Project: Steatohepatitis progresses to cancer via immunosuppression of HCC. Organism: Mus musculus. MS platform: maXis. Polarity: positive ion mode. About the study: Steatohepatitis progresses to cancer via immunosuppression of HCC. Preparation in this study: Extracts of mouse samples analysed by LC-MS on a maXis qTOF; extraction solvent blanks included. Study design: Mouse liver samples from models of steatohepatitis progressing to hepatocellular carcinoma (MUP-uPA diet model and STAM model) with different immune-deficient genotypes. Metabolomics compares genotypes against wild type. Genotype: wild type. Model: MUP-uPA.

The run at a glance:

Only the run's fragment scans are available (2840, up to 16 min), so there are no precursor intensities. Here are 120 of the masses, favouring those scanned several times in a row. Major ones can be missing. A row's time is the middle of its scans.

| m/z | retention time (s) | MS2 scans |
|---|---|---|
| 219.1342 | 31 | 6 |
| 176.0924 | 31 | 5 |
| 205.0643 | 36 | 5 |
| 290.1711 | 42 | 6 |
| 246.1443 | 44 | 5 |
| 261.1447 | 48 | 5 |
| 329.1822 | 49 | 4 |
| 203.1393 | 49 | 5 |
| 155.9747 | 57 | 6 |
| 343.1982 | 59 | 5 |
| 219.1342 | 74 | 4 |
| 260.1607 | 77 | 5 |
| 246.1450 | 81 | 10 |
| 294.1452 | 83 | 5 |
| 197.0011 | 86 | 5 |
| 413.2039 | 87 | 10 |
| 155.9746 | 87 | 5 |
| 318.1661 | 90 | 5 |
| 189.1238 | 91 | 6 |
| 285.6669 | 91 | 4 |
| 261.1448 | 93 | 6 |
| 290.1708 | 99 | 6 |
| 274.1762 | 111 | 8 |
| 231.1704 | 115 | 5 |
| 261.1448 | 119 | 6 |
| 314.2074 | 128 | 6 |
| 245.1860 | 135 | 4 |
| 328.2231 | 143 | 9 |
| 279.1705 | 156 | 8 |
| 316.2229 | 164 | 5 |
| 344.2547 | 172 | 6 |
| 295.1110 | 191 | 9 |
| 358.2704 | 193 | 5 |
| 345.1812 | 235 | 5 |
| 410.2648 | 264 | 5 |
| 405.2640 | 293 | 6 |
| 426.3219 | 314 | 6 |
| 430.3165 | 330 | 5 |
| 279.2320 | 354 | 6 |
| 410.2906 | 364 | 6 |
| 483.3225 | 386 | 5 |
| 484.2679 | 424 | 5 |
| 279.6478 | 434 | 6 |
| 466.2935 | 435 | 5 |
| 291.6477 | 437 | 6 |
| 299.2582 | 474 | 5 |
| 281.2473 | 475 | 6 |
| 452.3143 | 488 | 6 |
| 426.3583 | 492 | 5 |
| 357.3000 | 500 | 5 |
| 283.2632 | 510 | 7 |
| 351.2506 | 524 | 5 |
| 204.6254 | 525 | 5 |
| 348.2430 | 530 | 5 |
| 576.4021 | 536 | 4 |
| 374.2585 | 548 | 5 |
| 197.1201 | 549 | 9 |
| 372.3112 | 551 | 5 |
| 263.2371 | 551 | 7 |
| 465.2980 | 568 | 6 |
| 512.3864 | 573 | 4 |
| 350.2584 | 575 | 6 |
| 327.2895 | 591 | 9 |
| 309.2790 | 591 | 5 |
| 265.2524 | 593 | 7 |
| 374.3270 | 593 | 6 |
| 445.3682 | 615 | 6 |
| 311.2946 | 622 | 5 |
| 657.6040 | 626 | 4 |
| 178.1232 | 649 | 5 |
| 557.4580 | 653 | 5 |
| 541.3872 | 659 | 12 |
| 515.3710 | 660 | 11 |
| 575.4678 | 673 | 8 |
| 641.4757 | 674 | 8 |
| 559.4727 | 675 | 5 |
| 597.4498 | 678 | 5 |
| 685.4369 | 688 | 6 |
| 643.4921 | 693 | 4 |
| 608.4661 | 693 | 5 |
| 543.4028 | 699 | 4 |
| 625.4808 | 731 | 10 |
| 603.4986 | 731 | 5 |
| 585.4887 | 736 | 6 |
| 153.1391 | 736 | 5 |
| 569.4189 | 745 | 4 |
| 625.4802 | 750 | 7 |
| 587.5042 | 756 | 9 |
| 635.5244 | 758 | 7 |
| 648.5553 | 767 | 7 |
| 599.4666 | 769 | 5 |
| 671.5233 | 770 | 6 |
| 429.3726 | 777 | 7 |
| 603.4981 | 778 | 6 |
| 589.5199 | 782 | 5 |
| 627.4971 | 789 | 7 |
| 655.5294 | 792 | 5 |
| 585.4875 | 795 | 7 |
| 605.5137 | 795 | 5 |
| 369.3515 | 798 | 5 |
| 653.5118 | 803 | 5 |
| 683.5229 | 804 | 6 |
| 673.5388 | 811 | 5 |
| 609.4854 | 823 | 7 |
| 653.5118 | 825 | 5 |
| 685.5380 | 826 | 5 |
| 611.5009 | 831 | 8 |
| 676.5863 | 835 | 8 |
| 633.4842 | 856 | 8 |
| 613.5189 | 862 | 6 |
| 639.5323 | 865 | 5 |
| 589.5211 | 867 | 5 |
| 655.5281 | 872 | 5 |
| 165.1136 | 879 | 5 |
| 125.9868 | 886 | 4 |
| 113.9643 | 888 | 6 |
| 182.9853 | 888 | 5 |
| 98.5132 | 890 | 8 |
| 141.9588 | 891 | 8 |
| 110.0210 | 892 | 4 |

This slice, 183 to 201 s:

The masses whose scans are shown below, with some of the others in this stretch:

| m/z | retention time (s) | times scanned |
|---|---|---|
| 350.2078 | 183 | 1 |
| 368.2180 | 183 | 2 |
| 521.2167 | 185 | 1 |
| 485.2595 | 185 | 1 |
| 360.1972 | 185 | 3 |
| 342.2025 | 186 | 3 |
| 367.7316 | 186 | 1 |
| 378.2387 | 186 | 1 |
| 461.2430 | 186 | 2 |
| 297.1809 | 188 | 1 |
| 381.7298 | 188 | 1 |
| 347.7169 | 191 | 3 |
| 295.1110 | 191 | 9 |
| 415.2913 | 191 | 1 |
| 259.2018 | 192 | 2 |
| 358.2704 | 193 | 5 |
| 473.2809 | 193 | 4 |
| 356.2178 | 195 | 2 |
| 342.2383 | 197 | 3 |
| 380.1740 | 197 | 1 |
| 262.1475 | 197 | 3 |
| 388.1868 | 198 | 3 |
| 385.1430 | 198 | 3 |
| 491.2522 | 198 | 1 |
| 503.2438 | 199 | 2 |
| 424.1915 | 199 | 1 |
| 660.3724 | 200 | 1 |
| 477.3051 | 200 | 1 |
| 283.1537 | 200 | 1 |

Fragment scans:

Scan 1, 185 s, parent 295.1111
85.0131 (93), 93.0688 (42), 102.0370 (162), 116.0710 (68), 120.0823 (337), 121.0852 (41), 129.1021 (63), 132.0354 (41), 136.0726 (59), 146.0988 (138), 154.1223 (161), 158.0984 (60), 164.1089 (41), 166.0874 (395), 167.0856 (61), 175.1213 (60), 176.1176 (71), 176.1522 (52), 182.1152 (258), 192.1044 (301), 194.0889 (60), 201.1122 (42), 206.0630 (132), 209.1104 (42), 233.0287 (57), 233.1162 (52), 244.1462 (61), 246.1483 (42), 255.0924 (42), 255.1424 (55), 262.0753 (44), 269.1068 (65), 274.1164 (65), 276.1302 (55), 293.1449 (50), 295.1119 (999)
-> Tentative composition C14H19N2O3S+. A better scan would help confirm this.

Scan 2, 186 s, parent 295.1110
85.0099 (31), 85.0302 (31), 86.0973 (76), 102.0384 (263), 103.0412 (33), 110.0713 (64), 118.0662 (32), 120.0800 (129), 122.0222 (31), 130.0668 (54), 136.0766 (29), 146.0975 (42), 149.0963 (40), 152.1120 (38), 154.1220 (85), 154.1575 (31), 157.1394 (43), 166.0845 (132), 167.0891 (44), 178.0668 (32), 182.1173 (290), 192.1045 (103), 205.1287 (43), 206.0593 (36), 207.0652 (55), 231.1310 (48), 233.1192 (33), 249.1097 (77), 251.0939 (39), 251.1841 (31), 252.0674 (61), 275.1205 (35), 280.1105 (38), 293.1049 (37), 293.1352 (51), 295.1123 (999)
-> Tentative composition C14H19N2O3S+.

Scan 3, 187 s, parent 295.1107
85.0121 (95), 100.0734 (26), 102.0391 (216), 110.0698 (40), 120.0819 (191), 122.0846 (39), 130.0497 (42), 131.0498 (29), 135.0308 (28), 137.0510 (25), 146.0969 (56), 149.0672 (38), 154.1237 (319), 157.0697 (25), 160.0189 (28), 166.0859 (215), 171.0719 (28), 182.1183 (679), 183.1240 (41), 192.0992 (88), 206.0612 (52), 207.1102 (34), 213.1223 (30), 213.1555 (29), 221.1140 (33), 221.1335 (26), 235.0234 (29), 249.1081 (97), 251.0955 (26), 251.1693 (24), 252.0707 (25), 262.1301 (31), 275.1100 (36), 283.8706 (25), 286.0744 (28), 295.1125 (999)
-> C14H19N2O3S+; most likely C14H18N2O3S as [M+H]+. No structure assigned. A better scan would help confirm this.
Peak formulas, by exact mass: 120.0819 C8H10N+ | 130.0497 C5H8NO3+ | 131.0498 C9H7O+ | 146.0969 C10H12N+ | 154.1237 C9H16NO+ | 166.0859 C9H12NO2+ | 182.1183 C10H16NO2+ | 295.1125 C14H19N2O3S+ (precursor)

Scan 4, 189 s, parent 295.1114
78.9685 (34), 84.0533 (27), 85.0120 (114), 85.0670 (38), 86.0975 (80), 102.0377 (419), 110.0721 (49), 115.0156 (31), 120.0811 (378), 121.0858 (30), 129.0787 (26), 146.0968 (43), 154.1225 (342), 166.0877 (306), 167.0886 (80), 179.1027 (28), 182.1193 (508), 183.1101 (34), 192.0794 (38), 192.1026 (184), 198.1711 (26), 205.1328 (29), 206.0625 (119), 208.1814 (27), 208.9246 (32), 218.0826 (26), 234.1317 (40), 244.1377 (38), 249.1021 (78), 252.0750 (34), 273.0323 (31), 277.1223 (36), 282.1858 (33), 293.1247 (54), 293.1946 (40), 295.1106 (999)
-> C14H19N2O3S+; most likely C14H18N2O3S as [M+H]+. No structure assigned. Class: Carboxylic acids and derivatives.
Candidates for C14H18N2O3S [M+H]+, with the chance of each: CC1NC(C(=O)NC(Cc2ccccc2)C(=O)O)CS1: 0.47 | other: 0.53
Peak formulas, by exact mass: 86.0975 C5H12N+ | 102.0377 C4H8NS+ | 120.0811 C8H10N+ | 146.0968 C10H12N+ | 154.1225 C9H16NO+ | 166.0877 C9H12NO2+ | 192.1026 C11H14NO2+ | 218.0826 C12H12NO3+ loss of C2H7NS | 295.1106 C14H19N2O3S+ (precursor)

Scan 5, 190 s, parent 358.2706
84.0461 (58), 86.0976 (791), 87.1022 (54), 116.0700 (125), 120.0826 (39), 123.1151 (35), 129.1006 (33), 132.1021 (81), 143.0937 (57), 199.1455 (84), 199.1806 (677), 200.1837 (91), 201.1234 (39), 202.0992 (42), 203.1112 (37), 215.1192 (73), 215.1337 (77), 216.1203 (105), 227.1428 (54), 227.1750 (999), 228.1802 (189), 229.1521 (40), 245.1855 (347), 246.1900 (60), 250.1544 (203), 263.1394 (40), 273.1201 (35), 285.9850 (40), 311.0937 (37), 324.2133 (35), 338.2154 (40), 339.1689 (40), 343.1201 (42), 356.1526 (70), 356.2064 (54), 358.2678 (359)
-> C18H36N3O4+; most likely C18H35N3O4 as [M+H]+. No structure assigned. A better scan would help confirm this.
Peak formulas, by exact mass: 86.0976 C5H12N+ | 132.1021 C6H14NO2+ | 199.1455 C10H19N2O2+ | 199.1806 C11H23N2O+ | 227.1750 C12H23N2O2+ | 245.1855 C12H25N2O3+ | 358.2678 C18H36N3O4+ (precursor)

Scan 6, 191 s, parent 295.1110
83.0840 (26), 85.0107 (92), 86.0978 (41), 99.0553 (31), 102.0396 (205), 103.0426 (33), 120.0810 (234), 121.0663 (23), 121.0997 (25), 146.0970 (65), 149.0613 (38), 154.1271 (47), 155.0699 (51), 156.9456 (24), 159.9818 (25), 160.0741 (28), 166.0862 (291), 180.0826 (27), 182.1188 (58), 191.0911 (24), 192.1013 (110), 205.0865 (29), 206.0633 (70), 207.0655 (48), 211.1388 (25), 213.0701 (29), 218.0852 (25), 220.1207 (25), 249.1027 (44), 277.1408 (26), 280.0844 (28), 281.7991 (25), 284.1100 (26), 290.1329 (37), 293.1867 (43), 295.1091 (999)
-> Small ions: 146.0970 C10H12N+, 120.0810 C8H10N+, 99.0553 C4H7N2O+.

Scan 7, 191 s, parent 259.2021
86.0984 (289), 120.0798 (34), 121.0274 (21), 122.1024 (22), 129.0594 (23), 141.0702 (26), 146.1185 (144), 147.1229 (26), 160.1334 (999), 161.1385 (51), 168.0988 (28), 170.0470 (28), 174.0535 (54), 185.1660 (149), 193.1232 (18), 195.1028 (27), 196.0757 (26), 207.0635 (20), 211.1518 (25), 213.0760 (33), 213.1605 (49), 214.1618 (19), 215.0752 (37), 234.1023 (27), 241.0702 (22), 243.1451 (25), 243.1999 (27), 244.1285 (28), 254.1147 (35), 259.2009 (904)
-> C13H27N2O3+; most likely C13H26N2O3 as [M+H]+. No structure assigned. Class: Carboxylic acids and derivatives. A better scan would help confirm this.
Peak formulas, by exact mass: 146.1185 C7H16NO2+ | 160.1334 C8H18NO2+ loss of C5H9NO | 185.1660 C10H21N2O+ loss of C3H6O2 | 213.1605 C11H21N2O2+ loss of C2H6O | 259.2009 C13H27N2O3+ (precursor)

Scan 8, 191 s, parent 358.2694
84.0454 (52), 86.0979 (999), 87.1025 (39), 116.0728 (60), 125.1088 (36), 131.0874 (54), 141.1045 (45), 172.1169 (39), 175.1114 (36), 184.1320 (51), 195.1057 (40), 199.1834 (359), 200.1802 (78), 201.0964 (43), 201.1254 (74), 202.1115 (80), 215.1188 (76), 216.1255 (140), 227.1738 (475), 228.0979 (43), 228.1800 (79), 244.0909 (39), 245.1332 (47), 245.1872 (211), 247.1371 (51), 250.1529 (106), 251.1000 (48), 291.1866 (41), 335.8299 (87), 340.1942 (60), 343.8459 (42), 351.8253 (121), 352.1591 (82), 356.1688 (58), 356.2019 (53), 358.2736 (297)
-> The ion is C18H36N3O4+. A better scan would help confirm this.

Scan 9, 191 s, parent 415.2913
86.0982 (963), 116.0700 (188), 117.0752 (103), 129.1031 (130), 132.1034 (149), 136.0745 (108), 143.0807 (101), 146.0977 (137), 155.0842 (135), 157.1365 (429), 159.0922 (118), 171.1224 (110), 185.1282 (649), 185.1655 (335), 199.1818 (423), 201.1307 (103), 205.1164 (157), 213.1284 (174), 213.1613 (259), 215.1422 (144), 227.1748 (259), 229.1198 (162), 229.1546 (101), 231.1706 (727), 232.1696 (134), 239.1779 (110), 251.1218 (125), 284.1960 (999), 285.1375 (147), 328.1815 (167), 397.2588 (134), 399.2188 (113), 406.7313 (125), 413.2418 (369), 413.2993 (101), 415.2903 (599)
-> Tentative composition C20H39N4O5+. A better scan would help confirm this.

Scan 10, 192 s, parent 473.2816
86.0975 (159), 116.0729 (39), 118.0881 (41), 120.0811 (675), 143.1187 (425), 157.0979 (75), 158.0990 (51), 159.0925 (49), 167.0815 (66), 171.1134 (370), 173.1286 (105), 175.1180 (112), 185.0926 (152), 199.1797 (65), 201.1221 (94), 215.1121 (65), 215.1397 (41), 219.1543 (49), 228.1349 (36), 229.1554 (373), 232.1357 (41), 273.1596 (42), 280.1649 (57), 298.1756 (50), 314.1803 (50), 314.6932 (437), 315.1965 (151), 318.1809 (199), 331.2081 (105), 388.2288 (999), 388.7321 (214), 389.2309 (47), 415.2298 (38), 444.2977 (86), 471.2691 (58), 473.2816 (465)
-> Tentative composition C22H41N4O5S+. A better scan would help confirm this.
Peak formulas, by exact mass: 86.0975 C5H12N+ | 120.0811 C8H10N+ | 143.1187 C7H15N2O+ | 157.0979 C7H13N2O2+ | 159.0925 C10H11N2+ | 167.0815 C8H11N2O2+ | 171.1134 C8H15N2O2+ | 173.1286 C8H17N2O2+ | 185.0926 C8H13N2O3+ | 215.1397 C10H19N2O3+ | 219.1543 C10H23N2OS+ | 229.1554 C11H21N2O3+ | 314.1803 C16H28NO3S+ | 315.1965 C20H27O3+ | 331.2081 C19H29N3S+• | 388.2288 C18H34N3O4S+ loss of C4H7NO | 473.2816 C22H41N4O5S+ (precursor)

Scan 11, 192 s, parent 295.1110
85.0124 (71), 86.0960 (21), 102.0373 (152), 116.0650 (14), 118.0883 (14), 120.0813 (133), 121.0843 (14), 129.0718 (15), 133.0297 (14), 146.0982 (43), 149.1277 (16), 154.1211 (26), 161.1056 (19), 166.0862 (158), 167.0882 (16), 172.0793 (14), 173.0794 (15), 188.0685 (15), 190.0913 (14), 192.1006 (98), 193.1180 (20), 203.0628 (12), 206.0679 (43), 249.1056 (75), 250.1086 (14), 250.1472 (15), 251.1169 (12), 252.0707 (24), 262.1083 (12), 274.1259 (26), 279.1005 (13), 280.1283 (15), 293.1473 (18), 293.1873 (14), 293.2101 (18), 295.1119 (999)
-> C14H19N2O3S+; most likely C14H18N2O3S as [M+H]+. No structure assigned. A better scan would help confirm this.
Peak formulas, by exact mass: 86.0960 C5H12N+ | 102.0373 C4H8NS+ | 120.0813 C8H10N+ | 133.0297 C8H5O2+ | 166.0862 C9H12NO2+ | 172.0793 C8H14NOS+ | 249.1056 C13H17N2OS+ loss of CH2O2 | 252.0707 C12H14NO3S+ loss of C2H5N | 295.1119 C14H19N2O3S+ (precursor)

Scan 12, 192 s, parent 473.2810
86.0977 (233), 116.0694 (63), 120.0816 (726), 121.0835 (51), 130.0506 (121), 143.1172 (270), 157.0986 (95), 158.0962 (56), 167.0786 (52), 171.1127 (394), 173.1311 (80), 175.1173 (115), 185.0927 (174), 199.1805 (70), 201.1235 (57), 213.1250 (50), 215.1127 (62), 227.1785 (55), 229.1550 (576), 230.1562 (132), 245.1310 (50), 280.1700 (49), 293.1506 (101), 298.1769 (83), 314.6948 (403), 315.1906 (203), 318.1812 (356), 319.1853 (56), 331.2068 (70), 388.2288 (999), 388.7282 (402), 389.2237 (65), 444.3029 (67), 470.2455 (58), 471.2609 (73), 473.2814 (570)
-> C22H41N4O5S+; most likely C22H40N4O5S as [M+H]+. No structure assigned. A better scan would help confirm this.
Peak formulas, by exact mass: 120.0816 C8H10N+ | 130.0506 C5H8NO3+ | 157.0986 C7H13N2O2+ | 158.0962 C11H12N+ | 171.1127 C8H15N2O2+ | 185.0927 C8H13N2O3+ | 199.1805 C11H23N2O+ | 201.1235 C9H17N2O3+ | 213.1250 C10H17N2O3+ | 229.1550 C11H21N2O3+ | 293.1506 C15H21N2O4+ | 298.1769 C14H24N3O4+ | 315.1906 C19H27N2S+ | 331.2068 C16H31N2O3S+ | 388.2288 C18H34N3O4S+ loss of C4H7NO | 389.2237 C17H33N4O4S+ loss of C5H8O | 473.2814 C22H41N4O5S+ (precursor)

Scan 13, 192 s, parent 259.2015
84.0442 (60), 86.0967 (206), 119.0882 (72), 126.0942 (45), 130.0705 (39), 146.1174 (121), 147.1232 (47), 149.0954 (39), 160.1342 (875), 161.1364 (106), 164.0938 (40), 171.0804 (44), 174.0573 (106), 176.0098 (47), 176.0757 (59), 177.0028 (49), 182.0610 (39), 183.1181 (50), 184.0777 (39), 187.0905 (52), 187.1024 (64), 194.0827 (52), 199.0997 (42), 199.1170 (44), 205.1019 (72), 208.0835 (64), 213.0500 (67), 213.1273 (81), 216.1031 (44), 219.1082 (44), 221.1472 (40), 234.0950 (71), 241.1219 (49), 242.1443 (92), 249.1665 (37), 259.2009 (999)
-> Tentative composition C13H27N2O3+. Class: Carboxylic acids and derivatives.
Peak formulas, by exact mass: 84.0442 C4H6NO+ | 86.0967 C5H12N+ | 146.1174 C7H16NO2+ | 160.1342 C8H18NO2+ loss of C5H9NO | 259.2009 C13H27N2O3+ (precursor)

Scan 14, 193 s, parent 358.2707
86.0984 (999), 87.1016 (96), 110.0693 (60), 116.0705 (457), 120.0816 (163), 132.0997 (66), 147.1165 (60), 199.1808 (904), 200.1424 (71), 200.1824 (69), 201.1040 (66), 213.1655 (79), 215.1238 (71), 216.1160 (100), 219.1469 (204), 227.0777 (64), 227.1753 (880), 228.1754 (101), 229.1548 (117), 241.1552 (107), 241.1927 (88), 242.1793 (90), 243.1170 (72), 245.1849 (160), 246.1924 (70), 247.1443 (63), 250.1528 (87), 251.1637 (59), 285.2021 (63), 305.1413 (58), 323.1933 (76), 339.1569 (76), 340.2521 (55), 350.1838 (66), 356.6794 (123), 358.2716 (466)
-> The ion is C18H36N3O4+.
Peak formulas, by exact mass: 116.0705 C5H10NO2+ | 120.0816 C8H10N+ | 147.1165 C11H15+ | 199.1808 C11H23N2O+ | 213.1655 C16H21+ | 227.1753 C12H23N2O2+ | 228.1754 C16H22N+ | 229.1548 C11H21N2O3+ | 241.1552 C12H21N2O3+ | 241.1927 C13H25N2O2+ | 251.1637 C15H23O3+ | 358.2716 C18H36N3O4+ (precursor)

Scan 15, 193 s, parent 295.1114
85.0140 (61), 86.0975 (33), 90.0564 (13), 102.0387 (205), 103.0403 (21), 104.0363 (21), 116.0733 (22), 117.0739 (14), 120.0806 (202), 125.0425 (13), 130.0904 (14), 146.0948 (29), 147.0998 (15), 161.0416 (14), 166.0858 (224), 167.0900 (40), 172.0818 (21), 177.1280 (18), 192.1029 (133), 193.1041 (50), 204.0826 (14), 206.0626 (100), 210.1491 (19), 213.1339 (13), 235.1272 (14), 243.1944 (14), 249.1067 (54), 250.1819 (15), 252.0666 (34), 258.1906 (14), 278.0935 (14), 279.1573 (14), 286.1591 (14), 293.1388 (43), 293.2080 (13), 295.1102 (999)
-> Tentative composition C14H19N2O3S+. A better scan would help confirm this.

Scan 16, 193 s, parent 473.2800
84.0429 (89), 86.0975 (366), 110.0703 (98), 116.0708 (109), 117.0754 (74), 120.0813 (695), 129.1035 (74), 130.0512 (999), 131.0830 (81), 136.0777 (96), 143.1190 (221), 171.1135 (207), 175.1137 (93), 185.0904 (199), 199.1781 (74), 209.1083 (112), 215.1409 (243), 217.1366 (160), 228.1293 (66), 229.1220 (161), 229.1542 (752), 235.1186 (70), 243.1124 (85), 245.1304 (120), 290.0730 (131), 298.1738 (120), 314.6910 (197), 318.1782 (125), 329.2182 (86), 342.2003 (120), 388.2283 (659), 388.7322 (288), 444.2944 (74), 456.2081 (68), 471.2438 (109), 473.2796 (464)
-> C22H41N4O5S+; most likely C22H40N4O5S as [M+H]+. No structure assigned. A better scan would help confirm this.
Peak formulas, by exact mass: 86.0975 C5H12N+ | 116.0708 C5H10NO2+ | 120.0813 C8H10N+ | 129.1035 C6H13N2O+ | 130.0512 C5H8NO3+ | 143.1190 C7H15N2O+ | 171.1135 C8H15N2O2+ | 217.1366 C10H21N2OS+ | 229.1542 C11H21N2O3+ | 235.1186 C11H15N4O2+ | 245.1304 C14H17N2O2+ | 342.2003 C20H28N3S+ | 388.2283 C18H34N3O4S+ loss of C4H7NO | 473.2796 C22H41N4O5S+ (precursor)

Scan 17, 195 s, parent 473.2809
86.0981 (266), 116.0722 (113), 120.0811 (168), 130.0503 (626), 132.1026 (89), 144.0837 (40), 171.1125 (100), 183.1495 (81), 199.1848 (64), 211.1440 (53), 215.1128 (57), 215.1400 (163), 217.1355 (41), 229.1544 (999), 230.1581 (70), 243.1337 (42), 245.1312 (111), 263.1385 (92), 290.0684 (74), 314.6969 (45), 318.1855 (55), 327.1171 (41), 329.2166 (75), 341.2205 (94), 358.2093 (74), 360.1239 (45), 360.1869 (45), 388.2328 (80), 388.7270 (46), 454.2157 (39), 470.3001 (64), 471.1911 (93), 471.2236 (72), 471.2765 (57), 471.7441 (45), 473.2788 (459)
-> Tentative composition C22H41N4O5S+.
Peak formulas, by exact mass: 120.0811 C8H10N+ | 130.0503 C5H8NO3+ | 132.1026 C6H14NO2+ | 171.1125 C8H15N2O2+ | 183.1495 C10H19N2O+ | 211.1440 C11H19N2O2+ | 215.1400 C10H19N2O3+ | 229.1544 C11H21N2O3+ | 243.1337 C11H19N2O4+ | 318.1855 C14H28N3O3S+ | 329.2166 C18H33O3S+ | 341.2205 C16H29N4O4+ | 360.1869 C17H30NO5S+ | 473.2788 C22H41N4O5S+ (precursor)

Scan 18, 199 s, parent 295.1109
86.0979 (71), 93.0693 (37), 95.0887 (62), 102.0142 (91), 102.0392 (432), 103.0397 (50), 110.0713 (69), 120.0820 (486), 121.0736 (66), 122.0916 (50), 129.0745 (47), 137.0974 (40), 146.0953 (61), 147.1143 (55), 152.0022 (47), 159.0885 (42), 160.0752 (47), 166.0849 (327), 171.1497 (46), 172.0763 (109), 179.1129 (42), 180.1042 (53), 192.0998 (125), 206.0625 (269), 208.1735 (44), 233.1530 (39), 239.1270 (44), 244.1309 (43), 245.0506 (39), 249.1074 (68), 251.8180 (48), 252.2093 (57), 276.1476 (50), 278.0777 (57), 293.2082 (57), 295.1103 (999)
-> Tentative composition C14H19N2O3S+.

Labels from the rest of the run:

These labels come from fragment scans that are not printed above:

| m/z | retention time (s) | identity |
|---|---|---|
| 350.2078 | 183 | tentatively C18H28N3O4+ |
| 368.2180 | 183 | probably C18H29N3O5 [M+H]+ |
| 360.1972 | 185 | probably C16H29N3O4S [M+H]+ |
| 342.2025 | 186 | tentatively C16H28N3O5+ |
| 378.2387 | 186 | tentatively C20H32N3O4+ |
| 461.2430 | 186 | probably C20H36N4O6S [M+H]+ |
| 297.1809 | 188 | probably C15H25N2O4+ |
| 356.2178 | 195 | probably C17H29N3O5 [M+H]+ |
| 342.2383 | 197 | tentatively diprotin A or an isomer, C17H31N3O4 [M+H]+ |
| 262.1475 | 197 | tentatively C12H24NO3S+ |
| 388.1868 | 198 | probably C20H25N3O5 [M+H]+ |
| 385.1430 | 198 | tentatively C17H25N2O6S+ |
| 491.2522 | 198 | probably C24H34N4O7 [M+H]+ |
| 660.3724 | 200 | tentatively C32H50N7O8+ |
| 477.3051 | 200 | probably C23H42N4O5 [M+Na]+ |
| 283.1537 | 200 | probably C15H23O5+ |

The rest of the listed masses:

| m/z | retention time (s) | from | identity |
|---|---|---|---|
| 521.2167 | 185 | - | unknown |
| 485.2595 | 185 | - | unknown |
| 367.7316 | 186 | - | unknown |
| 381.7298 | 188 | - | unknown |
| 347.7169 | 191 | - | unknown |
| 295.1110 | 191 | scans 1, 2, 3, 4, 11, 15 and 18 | probably C14H18N2O3S [M+H]+ |
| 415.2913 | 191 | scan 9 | tentatively C20H39N4O5+ |
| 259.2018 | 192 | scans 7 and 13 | probably C13H26N2O3 [M+H]+ |
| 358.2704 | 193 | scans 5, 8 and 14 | probably C18H35N3O4 [M+H]+ |
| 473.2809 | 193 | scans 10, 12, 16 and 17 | probably C22H40N4O5S [M+H]+ |
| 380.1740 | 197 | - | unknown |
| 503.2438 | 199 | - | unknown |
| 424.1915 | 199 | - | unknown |